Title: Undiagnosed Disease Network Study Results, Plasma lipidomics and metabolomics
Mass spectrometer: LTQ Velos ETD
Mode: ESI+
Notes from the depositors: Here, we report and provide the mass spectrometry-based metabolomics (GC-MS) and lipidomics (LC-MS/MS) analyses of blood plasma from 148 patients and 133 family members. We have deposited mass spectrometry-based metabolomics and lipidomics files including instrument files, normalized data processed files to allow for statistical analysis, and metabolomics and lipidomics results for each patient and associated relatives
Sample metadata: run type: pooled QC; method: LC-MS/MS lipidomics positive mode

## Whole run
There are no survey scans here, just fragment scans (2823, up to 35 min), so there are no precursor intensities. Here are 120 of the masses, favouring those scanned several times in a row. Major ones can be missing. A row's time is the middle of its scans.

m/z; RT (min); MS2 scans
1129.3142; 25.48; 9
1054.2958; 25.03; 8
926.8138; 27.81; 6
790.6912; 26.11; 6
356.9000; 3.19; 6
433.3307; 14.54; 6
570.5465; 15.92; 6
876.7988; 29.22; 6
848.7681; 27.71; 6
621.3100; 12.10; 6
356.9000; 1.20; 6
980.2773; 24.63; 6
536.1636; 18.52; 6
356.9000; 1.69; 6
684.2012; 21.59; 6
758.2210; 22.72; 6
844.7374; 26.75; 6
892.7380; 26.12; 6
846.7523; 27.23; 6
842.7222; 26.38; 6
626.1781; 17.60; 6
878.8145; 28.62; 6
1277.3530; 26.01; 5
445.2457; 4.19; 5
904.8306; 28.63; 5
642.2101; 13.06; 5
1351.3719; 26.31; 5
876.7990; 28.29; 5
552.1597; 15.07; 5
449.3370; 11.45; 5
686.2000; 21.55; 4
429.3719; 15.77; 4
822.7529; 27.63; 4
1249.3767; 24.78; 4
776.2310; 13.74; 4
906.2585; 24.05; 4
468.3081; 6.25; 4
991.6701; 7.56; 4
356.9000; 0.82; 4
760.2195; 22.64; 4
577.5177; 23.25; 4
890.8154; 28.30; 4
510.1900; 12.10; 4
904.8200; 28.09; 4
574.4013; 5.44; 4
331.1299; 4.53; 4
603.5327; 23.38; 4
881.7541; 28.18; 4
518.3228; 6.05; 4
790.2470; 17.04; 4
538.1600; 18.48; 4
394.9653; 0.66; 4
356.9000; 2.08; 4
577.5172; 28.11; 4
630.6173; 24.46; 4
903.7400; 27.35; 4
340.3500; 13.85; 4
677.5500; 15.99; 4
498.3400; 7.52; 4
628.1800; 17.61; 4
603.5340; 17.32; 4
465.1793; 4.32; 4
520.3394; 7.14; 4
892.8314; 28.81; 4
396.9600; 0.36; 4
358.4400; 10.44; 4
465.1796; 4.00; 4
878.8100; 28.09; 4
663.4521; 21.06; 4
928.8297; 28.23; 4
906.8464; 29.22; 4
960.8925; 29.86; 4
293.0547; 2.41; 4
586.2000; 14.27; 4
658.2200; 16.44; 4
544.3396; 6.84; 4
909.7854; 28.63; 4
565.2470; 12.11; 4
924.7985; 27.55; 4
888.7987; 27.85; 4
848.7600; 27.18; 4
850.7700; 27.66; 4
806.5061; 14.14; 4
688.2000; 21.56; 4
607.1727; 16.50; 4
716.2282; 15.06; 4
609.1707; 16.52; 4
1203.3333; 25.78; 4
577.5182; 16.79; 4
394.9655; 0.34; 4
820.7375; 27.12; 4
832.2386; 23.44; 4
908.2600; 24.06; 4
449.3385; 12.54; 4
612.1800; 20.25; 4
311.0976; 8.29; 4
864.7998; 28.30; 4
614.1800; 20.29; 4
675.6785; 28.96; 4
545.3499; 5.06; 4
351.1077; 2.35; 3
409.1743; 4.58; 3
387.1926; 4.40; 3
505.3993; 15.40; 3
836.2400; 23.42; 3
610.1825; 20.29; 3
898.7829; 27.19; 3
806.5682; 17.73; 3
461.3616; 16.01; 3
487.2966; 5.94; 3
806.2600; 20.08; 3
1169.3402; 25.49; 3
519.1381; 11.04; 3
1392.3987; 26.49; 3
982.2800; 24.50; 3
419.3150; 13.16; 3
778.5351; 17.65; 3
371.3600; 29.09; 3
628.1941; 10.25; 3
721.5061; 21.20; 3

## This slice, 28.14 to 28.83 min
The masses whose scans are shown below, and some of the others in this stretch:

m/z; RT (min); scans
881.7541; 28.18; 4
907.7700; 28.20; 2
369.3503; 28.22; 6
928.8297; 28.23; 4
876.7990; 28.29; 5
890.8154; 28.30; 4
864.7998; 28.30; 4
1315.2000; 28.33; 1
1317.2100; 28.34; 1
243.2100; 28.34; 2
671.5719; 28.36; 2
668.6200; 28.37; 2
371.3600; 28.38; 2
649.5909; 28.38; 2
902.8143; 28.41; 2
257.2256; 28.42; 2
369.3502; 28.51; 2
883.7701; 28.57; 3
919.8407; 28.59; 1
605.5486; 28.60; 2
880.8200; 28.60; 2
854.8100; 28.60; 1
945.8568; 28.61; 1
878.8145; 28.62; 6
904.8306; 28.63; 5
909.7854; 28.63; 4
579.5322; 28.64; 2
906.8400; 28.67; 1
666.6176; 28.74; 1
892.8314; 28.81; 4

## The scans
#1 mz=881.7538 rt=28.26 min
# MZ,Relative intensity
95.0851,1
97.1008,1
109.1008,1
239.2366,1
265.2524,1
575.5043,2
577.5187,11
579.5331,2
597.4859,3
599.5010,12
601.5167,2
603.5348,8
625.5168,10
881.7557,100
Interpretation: Ion C55H102NaO6+, likely [M+Na]+ of C55H102O6; structure open.
Fragment ions:
- 95.0851 = C7H11+
- 97.1008 = C7H13+
- 109.1008 = C8H13+
- 239.2366 = C16H31O+
- 265.2524 = C18H33O+
- 575.5043 = C37H67O4+
- 577.5187 = C37H69O4+
- 597.4859 = C37H66NaO4+
- 603.5348 = C39H71O4+
- 625.5168 = C39H70NaO4+
- 881.7557 = precursor

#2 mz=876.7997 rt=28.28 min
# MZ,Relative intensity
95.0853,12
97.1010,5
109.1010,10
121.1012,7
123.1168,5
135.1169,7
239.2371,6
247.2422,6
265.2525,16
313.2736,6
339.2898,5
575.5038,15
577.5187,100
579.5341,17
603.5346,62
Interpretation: Level 3: TG 52:2 | C55H102O6 | [M+NH4]+.
Fragment ions:
- 95.0853 = C7H11+
- 97.1010 = C7H13+
- 109.1010 = C8H13+
- 121.1012 = C9H13+
- 123.1168 = C9H15+
- 135.1169 = C10H15+
- 239.2371 = C16H31O+
- 247.2422 = C18H31+
- 265.2525 = C18H33O+
- 313.2736 = C19H37O3+
- 339.2898 = C21H39O3+
- 575.5038 = C37H67O4+
- 577.5187 = C37H69O4+
- 579.5341 = C37H71O4+
- 603.5346 = C39H71O4+

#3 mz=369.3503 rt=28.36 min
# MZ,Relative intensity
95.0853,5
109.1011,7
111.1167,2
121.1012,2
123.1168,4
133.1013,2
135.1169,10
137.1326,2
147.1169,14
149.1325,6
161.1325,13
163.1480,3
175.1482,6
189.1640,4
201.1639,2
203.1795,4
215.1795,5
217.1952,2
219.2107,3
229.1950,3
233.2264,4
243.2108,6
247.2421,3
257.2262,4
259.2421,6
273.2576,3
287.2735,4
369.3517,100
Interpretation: Composition C27H45+; not identified further. Likely class: Steroids and steroid derivatives.
Fragment ions:
- 95.0853 = C7H11+
- 109.1011 = C8H13+
- 111.1167 = C8H15+
- 121.1012 = C9H13+
- 123.1168 = C9H15+
- 133.1013 = C10H13+
- 135.1169 = C10H15+
- 137.1326 = C10H17+
- 147.1169 = C11H15+
- 149.1325 = C11H17+
- 161.1325 = C12H17+
- 163.1480 = C12H19+
- 175.1482 = C13H19+
- 189.1640 = C14H21+
- 201.1639 = C15H21+
- 203.1795 = C15H23+
- 215.1795 = C16H23+
- 217.1952 = C16H25+
- 219.2107 = C16H27+
- 229.1950 = C17H25+
- 233.2264 = C17H29+
- 243.2108 = C18H27+
- 247.2421 = C18H31+
- 257.2262 = C19H29+
- 259.2421 = C19H31+
- 273.2576 = C20H33+ (C7H12 lost)
- 287.2735 = C21H35+ (C6H10 lost)
- 369.3517 = precursor

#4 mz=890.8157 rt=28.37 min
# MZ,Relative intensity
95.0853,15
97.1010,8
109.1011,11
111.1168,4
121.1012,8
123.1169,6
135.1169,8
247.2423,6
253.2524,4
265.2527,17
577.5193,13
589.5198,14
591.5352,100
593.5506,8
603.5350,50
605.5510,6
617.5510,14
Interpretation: Level 3: TG 53:2 | C56H104O6 | [M+NH4]+.
Fragment ions:
- 95.0853 = C7H11+
- 97.1010 = C7H13+
- 109.1011 = C8H13+
- 111.1168 = C8H15+
- 121.1012 = C9H13+
- 123.1169 = C9H15+
- 135.1169 = C10H15+
- 247.2423 = C18H31+
- 253.2524 = C17H33O+
- 265.2527 = C18H33O+
- 577.5193 = C37H69O4+
- 589.5198 = C38H69O4+
- 591.5352 = C38H71O4+
- 593.5506 = C38H73O4+
- 603.5350 = C39H71O4+
- 605.5510 = C39H73O4+
- 617.5510 = C40H73O4+

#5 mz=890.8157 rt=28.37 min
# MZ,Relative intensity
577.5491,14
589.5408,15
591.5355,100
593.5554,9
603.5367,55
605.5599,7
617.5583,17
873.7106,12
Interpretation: Level 3: TG 53:2 | C56H104O6 | [M+NH4]+.
Fragment ions:
- 589.5408 = C35H73O6+
- 591.5355 = C38H71O4+
- 603.5367 = C39H71O4+

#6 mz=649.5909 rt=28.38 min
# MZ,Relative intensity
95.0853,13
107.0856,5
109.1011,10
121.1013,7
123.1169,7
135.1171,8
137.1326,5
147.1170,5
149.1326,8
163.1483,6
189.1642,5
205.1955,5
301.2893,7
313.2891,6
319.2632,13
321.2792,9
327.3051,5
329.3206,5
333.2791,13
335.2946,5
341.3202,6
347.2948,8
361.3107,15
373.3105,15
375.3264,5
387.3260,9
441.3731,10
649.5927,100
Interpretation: Tentative composition C45H77O2+.
Fragment ions:
- 95.0853 = C7H11+
- 107.0856 = C8H11+
- 109.1011 = C8H13+
- 121.1013 = C9H13+
- 123.1169 = C9H15+
- 135.1171 = C10H15+
- 137.1326 = C10H17+
- 147.1170 = C11H15+
- 149.1326 = C11H17+
- 163.1483 = C12H19+
- 189.1642 = C14H21+
- 205.1955 = C15H25+
- 301.2893 = C22H37+
- 313.2891 = C23H37+
- 319.2632 = C21H35O2+
- 321.2792 = C21H37O2+
- 327.3051 = C24H39+
- 329.3206 = C24H41+
- 333.2791 = C22H37O2+
- 335.2946 = C22H39O2+
- 341.3202 = C25H41+
- 347.2948 = C23H39O2+
- 361.3107 = C24H41O2+
- 373.3105 = C25H41O2+
- 375.3264 = C25H43O2+
- 387.3260 = C26H43O2+
- 441.3731 = C30H49O2+
- 649.5927 = precursor

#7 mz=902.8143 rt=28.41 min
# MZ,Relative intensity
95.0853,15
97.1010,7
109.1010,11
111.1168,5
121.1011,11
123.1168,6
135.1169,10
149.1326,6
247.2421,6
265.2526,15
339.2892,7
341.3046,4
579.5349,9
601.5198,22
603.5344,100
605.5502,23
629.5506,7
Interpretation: Level 3: TG 54:3 | C57H104O6 | [M+NH4]+. Only the total of carbons and double bonds is known.
Fragment ions:
- 95.0853 = C7H11+
- 97.1010 = C7H13+
- 109.1010 = C8H13+
- 111.1168 = C8H15+
- 121.1011 = C9H13+
- 123.1168 = C9H15+
- 135.1169 = C10H15+
- 149.1326 = C11H17+
- 247.2421 = C18H31+
- 265.2526 = C18H33O+
- 339.2892 = C21H39O3+
- 341.3046 = C21H41O3+
- 579.5349 = C37H71O4+
- 601.5198 = C39H69O4+
- 603.5344 = C39H71O4+
- 605.5502 = C39H73O4+
- 629.5506 = C41H73O4+

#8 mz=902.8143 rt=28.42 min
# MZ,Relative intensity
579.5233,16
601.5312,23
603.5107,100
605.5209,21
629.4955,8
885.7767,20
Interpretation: Composition C57H108NO6+; not identified further. This scan alone may not settle the call. Much of the strong signal is not assigned to this ion.

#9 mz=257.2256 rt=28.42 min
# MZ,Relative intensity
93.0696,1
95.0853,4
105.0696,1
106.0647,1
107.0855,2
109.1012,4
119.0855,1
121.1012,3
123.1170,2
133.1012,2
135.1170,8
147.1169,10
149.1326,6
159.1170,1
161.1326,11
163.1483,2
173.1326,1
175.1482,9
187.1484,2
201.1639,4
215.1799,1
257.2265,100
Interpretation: Composition C19H29+; not identified further. Likely class: Steroids and steroid derivatives.
Fragment ions:
- 93.0696 = C7H9+
- 95.0853 = C7H11+
- 105.0696 = C8H9+
- 107.0855 = C8H11+
- 109.1012 = C8H13+
- 119.0855 = C9H11+
- 121.1012 = C9H13+
- 123.1170 = C9H15+
- 133.1012 = C10H13+
- 135.1170 = C10H15+
- 147.1169 = C11H15+
- 149.1326 = C11H17+
- 159.1170 = C12H15+ (C7H14 lost)
- 161.1326 = C12H17+ (C7H12 lost)
- 163.1483 = C12H19+ (C7H10 lost)
- 173.1326 = C13H17+ (C6H12 lost)
- 175.1482 = C13H19+ (C6H10 lost)
- 187.1484 = C14H19+ (C5H10 lost)
- 201.1639 = C15H21+ (C4H8 lost)
- 215.1799 = C16H23+ (C3H6 lost)
- 257.2265 = precursor

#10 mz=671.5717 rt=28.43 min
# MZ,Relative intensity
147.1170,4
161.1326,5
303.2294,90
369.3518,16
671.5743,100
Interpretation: C45H76O2, [M+Na]+: CE 18:2 or an isomer (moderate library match). Double-bond position and branching are not determined.
Fragment ions:
- 161.1326 = C12H17+
- 303.2294 = C18H32NaO2+
- 369.3518 = C27H45+
- 671.5743 = precursor

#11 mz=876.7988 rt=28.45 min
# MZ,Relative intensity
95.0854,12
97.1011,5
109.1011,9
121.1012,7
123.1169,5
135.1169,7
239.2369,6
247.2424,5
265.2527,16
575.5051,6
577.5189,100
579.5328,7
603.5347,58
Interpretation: [M+NH4]+ of TG 52:2, C55H102O6 (rule-based lipid annotation). Only the total of carbons and double bonds is known.
Fragment ions:
- 95.0854 = C7H11+
- 97.1011 = C7H13+
- 109.1011 = C8H13+
- 121.1012 = C9H13+
- 123.1169 = C9H15+
- 135.1169 = C10H15+
- 239.2369 = C16H31O+
- 247.2424 = C18H31+
- 265.2527 = C18H33O+
- 575.5051 = C37H67O4+
- 577.5189 = C37H69O4+
- 579.5328 = C37H71O4+
- 603.5347 = C39H71O4+

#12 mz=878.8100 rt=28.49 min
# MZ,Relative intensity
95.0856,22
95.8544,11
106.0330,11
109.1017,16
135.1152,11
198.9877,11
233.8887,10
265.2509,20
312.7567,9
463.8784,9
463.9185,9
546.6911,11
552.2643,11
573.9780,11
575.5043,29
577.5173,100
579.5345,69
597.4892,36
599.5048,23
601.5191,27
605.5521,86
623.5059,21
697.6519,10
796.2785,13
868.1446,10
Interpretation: Tentative composition C55H106NO6+.

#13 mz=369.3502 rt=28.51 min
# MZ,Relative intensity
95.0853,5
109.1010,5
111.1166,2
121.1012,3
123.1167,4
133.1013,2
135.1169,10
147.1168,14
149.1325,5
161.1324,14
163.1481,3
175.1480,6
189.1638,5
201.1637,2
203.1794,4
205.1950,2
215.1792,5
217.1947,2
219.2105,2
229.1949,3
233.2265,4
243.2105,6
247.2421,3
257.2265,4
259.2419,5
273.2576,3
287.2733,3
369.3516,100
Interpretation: Composition C27H45+; not identified further. Likely class: Steroids and steroid derivatives.
Fragment ions:
- 95.0853 = C7H11+
- 109.1010 = C8H13+
- 111.1166 = C8H15+
- 121.1012 = C9H13+
- 123.1167 = C9H15+
- 133.1013 = C10H13+
- 135.1169 = C10H15+
- 147.1168 = C11H15+
- 149.1325 = C11H17+
- 161.1324 = C12H17+
- 163.1481 = C12H19+
- 175.1480 = C13H19+
- 189.1638 = C14H21+
- 201.1637 = C15H21+
- 203.1794 = C15H23+
- 205.1950 = C15H25+
- 215.1792 = C16H23+
- 217.1947 = C16H25+
- 219.2105 = C16H27+
- 229.1949 = C17H25+
- 233.2265 = C17H29+
- 243.2105 = C18H27+
- 247.2421 = C18H31+
- 257.2265 = C19H29+
- 259.2419 = C19H31+
- 273.2576 = C20H33+ (C7H12 lost)
- 287.2733 = C21H35+ (C6H10 lost)
- 369.3516 = precursor

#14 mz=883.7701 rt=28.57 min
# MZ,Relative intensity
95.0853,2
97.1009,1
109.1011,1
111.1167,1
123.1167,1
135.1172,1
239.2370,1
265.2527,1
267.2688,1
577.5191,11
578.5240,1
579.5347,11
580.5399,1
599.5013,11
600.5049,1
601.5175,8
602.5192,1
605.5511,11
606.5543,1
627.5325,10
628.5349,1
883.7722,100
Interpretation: Ion C55H104NaO6+, likely [M+Na]+ of C55H104O6; structure open. Likely class: Glycerolipids.
Fragment ions:
- 95.0853 = C7H11+
- 97.1009 = C7H13+
- 109.1011 = C8H13+
- 111.1167 = C8H15+
- 123.1167 = C9H15+
- 135.1172 = C10H15+
- 239.2370 = C16H31O+
- 265.2527 = C18H33O+
- 267.2688 = C18H35O+
- 577.5191 = C37H69O4+
- 579.5347 = C37H71O4+
- 599.5013 = C37H68NaO4+
- 605.5511 = C39H73O4+
- 627.5325 = C39H72NaO4+
- 883.7722 = precursor

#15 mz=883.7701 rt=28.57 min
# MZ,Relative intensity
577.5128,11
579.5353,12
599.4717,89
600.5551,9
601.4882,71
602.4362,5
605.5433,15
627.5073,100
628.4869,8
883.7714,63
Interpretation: Composition C55H104NaO6+; not identified further. This scan alone may not settle the call. Much of the strong signal is not assigned to this ion.

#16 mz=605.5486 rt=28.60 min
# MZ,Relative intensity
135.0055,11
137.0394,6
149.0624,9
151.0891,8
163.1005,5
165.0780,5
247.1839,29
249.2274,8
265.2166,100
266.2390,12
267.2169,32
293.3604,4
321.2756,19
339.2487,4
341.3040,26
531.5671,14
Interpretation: Tentative composition C39H73O4+.
Fragment ions:
- 265.2166 = C17H29O2+
- 341.3040 = C21H41O3+

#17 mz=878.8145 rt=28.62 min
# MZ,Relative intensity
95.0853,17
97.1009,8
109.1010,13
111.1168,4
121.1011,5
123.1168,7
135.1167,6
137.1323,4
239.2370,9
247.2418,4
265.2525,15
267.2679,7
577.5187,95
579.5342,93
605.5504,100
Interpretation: Elutes with scan 14, and the two masses fit one molecule, C55H104O6, as [M+Na]+ there and [M+NH4]+ here. Lipid: TG 52:1 (C55H104O6, [M+NH4]+). Only the total of carbons and double bonds is known.
Fragment ions:
- 95.0853 = C7H11+
- 97.1009 = C7H13+
- 109.1010 = C8H13+
- 111.1168 = C8H15+
- 121.1011 = C9H13+
- 123.1168 = C9H15+
- 135.1167 = C10H15+
- 137.1323 = C10H17+
- 239.2370 = C16H31O+
- 247.2418 = C18H31+
- 265.2525 = C18H33O+
- 267.2679 = C18H35O+
- 577.5187 = C37H69O4+
- 579.5342 = C37H71O4+
- 605.5504 = C39H73O4+

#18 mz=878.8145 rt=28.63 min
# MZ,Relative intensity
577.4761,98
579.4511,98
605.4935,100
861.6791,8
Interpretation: Appears at about the same time as scan 14, and together they fit one molecule, C55H104O6, as [M+Na]+ there and [M+NH4]+ here. The ion is then C55H108NO6+.

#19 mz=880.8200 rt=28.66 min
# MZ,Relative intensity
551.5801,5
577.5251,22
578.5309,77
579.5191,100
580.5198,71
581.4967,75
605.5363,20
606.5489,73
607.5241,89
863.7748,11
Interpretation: Tentative composition C55H108NO6+. The selected precursor is its M+2 isotope peak.

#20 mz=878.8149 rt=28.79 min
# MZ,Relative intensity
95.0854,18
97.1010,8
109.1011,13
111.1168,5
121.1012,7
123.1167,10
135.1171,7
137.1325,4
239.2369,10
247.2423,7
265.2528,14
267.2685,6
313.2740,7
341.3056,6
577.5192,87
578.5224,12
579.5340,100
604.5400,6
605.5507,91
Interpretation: This mass peaks at the same time as that of scan 14, and together they fit one molecule, C55H104O6, as [M+Na]+ there and [M+NH4]+ here. Lipid: TG 52:1 (C55H104O6, [M+NH4]+).
Fragment ions:
- 95.0854 = C7H11+
- 97.1010 = C7H13+
- 109.1011 = C8H13+
- 111.1168 = C8H15+
- 121.1012 = C9H13+
- 123.1167 = C9H15+
- 135.1171 = C10H15+
- 137.1325 = C10H17+
- 239.2369 = C16H31O+
- 247.2423 = C18H31+
- 265.2528 = C18H33O+
- 267.2685 = C18H35O+
- 313.2740 = C19H37O3+
- 341.3056 = C21H41O3+
- 577.5192 = C37H69O4+
- 579.5340 = C37H71O4+
- 605.5507 = C39H73O4+

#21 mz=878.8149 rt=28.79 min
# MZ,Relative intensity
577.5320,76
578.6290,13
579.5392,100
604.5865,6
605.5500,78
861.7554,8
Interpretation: This mass peaks at the same time as that of scan 14, and the two masses fit one molecule, C55H104O6, as [M+Na]+ there and [M+NH4]+ here. That would make the ion C55H108NO6+.

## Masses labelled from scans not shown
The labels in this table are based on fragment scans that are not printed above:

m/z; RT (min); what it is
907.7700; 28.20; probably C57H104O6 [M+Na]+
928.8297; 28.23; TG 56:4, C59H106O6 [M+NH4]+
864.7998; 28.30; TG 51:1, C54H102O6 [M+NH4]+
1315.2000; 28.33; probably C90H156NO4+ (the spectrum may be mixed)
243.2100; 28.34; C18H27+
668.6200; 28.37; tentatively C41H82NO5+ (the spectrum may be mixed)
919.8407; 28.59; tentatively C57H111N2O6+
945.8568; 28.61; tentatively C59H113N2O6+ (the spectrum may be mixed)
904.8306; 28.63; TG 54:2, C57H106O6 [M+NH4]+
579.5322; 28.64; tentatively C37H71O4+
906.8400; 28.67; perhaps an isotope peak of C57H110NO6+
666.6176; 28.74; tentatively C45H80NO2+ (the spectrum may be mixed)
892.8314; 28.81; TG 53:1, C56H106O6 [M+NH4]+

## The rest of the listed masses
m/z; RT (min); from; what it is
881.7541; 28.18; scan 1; probably C55H102O6 [M+Na]+
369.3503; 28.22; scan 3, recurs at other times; C27H45+ (perhaps background, or a peak's tail)
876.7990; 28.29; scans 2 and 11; TG 52:2, C55H102O6 [M+NH4]+
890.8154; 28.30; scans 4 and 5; TG 53:2, C56H104O6 [M+NH4]+
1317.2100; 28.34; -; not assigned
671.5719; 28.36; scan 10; tentatively CE 18:2 or an isomer, C45H76O2 [M+Na]+
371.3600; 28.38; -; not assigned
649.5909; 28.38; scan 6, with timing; probably [M+H]+ of the molecule that gives 671.5719 (tentatively CE 18:2 or an isomer)
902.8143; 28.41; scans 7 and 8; TG 54:3, C57H104O6 [M+NH4]+
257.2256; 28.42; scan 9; C19H29+
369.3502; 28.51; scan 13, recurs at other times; C27H45+ (perhaps background, or a peak's tail)
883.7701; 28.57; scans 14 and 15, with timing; probably [M+Na]+ of the molecule that gives 878.8145 (TG 52:1)
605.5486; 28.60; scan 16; tentatively C39H73O4+
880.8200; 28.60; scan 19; perhaps an isotope peak of C55H108NO6+
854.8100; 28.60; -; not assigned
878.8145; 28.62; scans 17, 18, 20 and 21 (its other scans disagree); TG 52:1, C55H104O6 [M+NH4]+
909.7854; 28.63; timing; probably [M+Na]+ of the molecule that gives 904.8306 (TG 54:2)

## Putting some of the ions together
- At 28.36 min, 2 masses probably come from one molecule, tentatively CE 18:2 or an isomer (C45H76O2): 671.5719 [M+Na]+ and 649.5909 [M+H]+.
- At 28.62 min, 2 masses probably come from one molecule, TG 52:1 (C55H104O6): 878.8145 [M+NH4]+ and 883.7701 [M+Na]+.
- At 28.63 min, 2 masses probably come from one molecule, TG 54:2 (C57H106O6): 904.8306 [M+NH4]+ and 909.7854 [M+Na]+.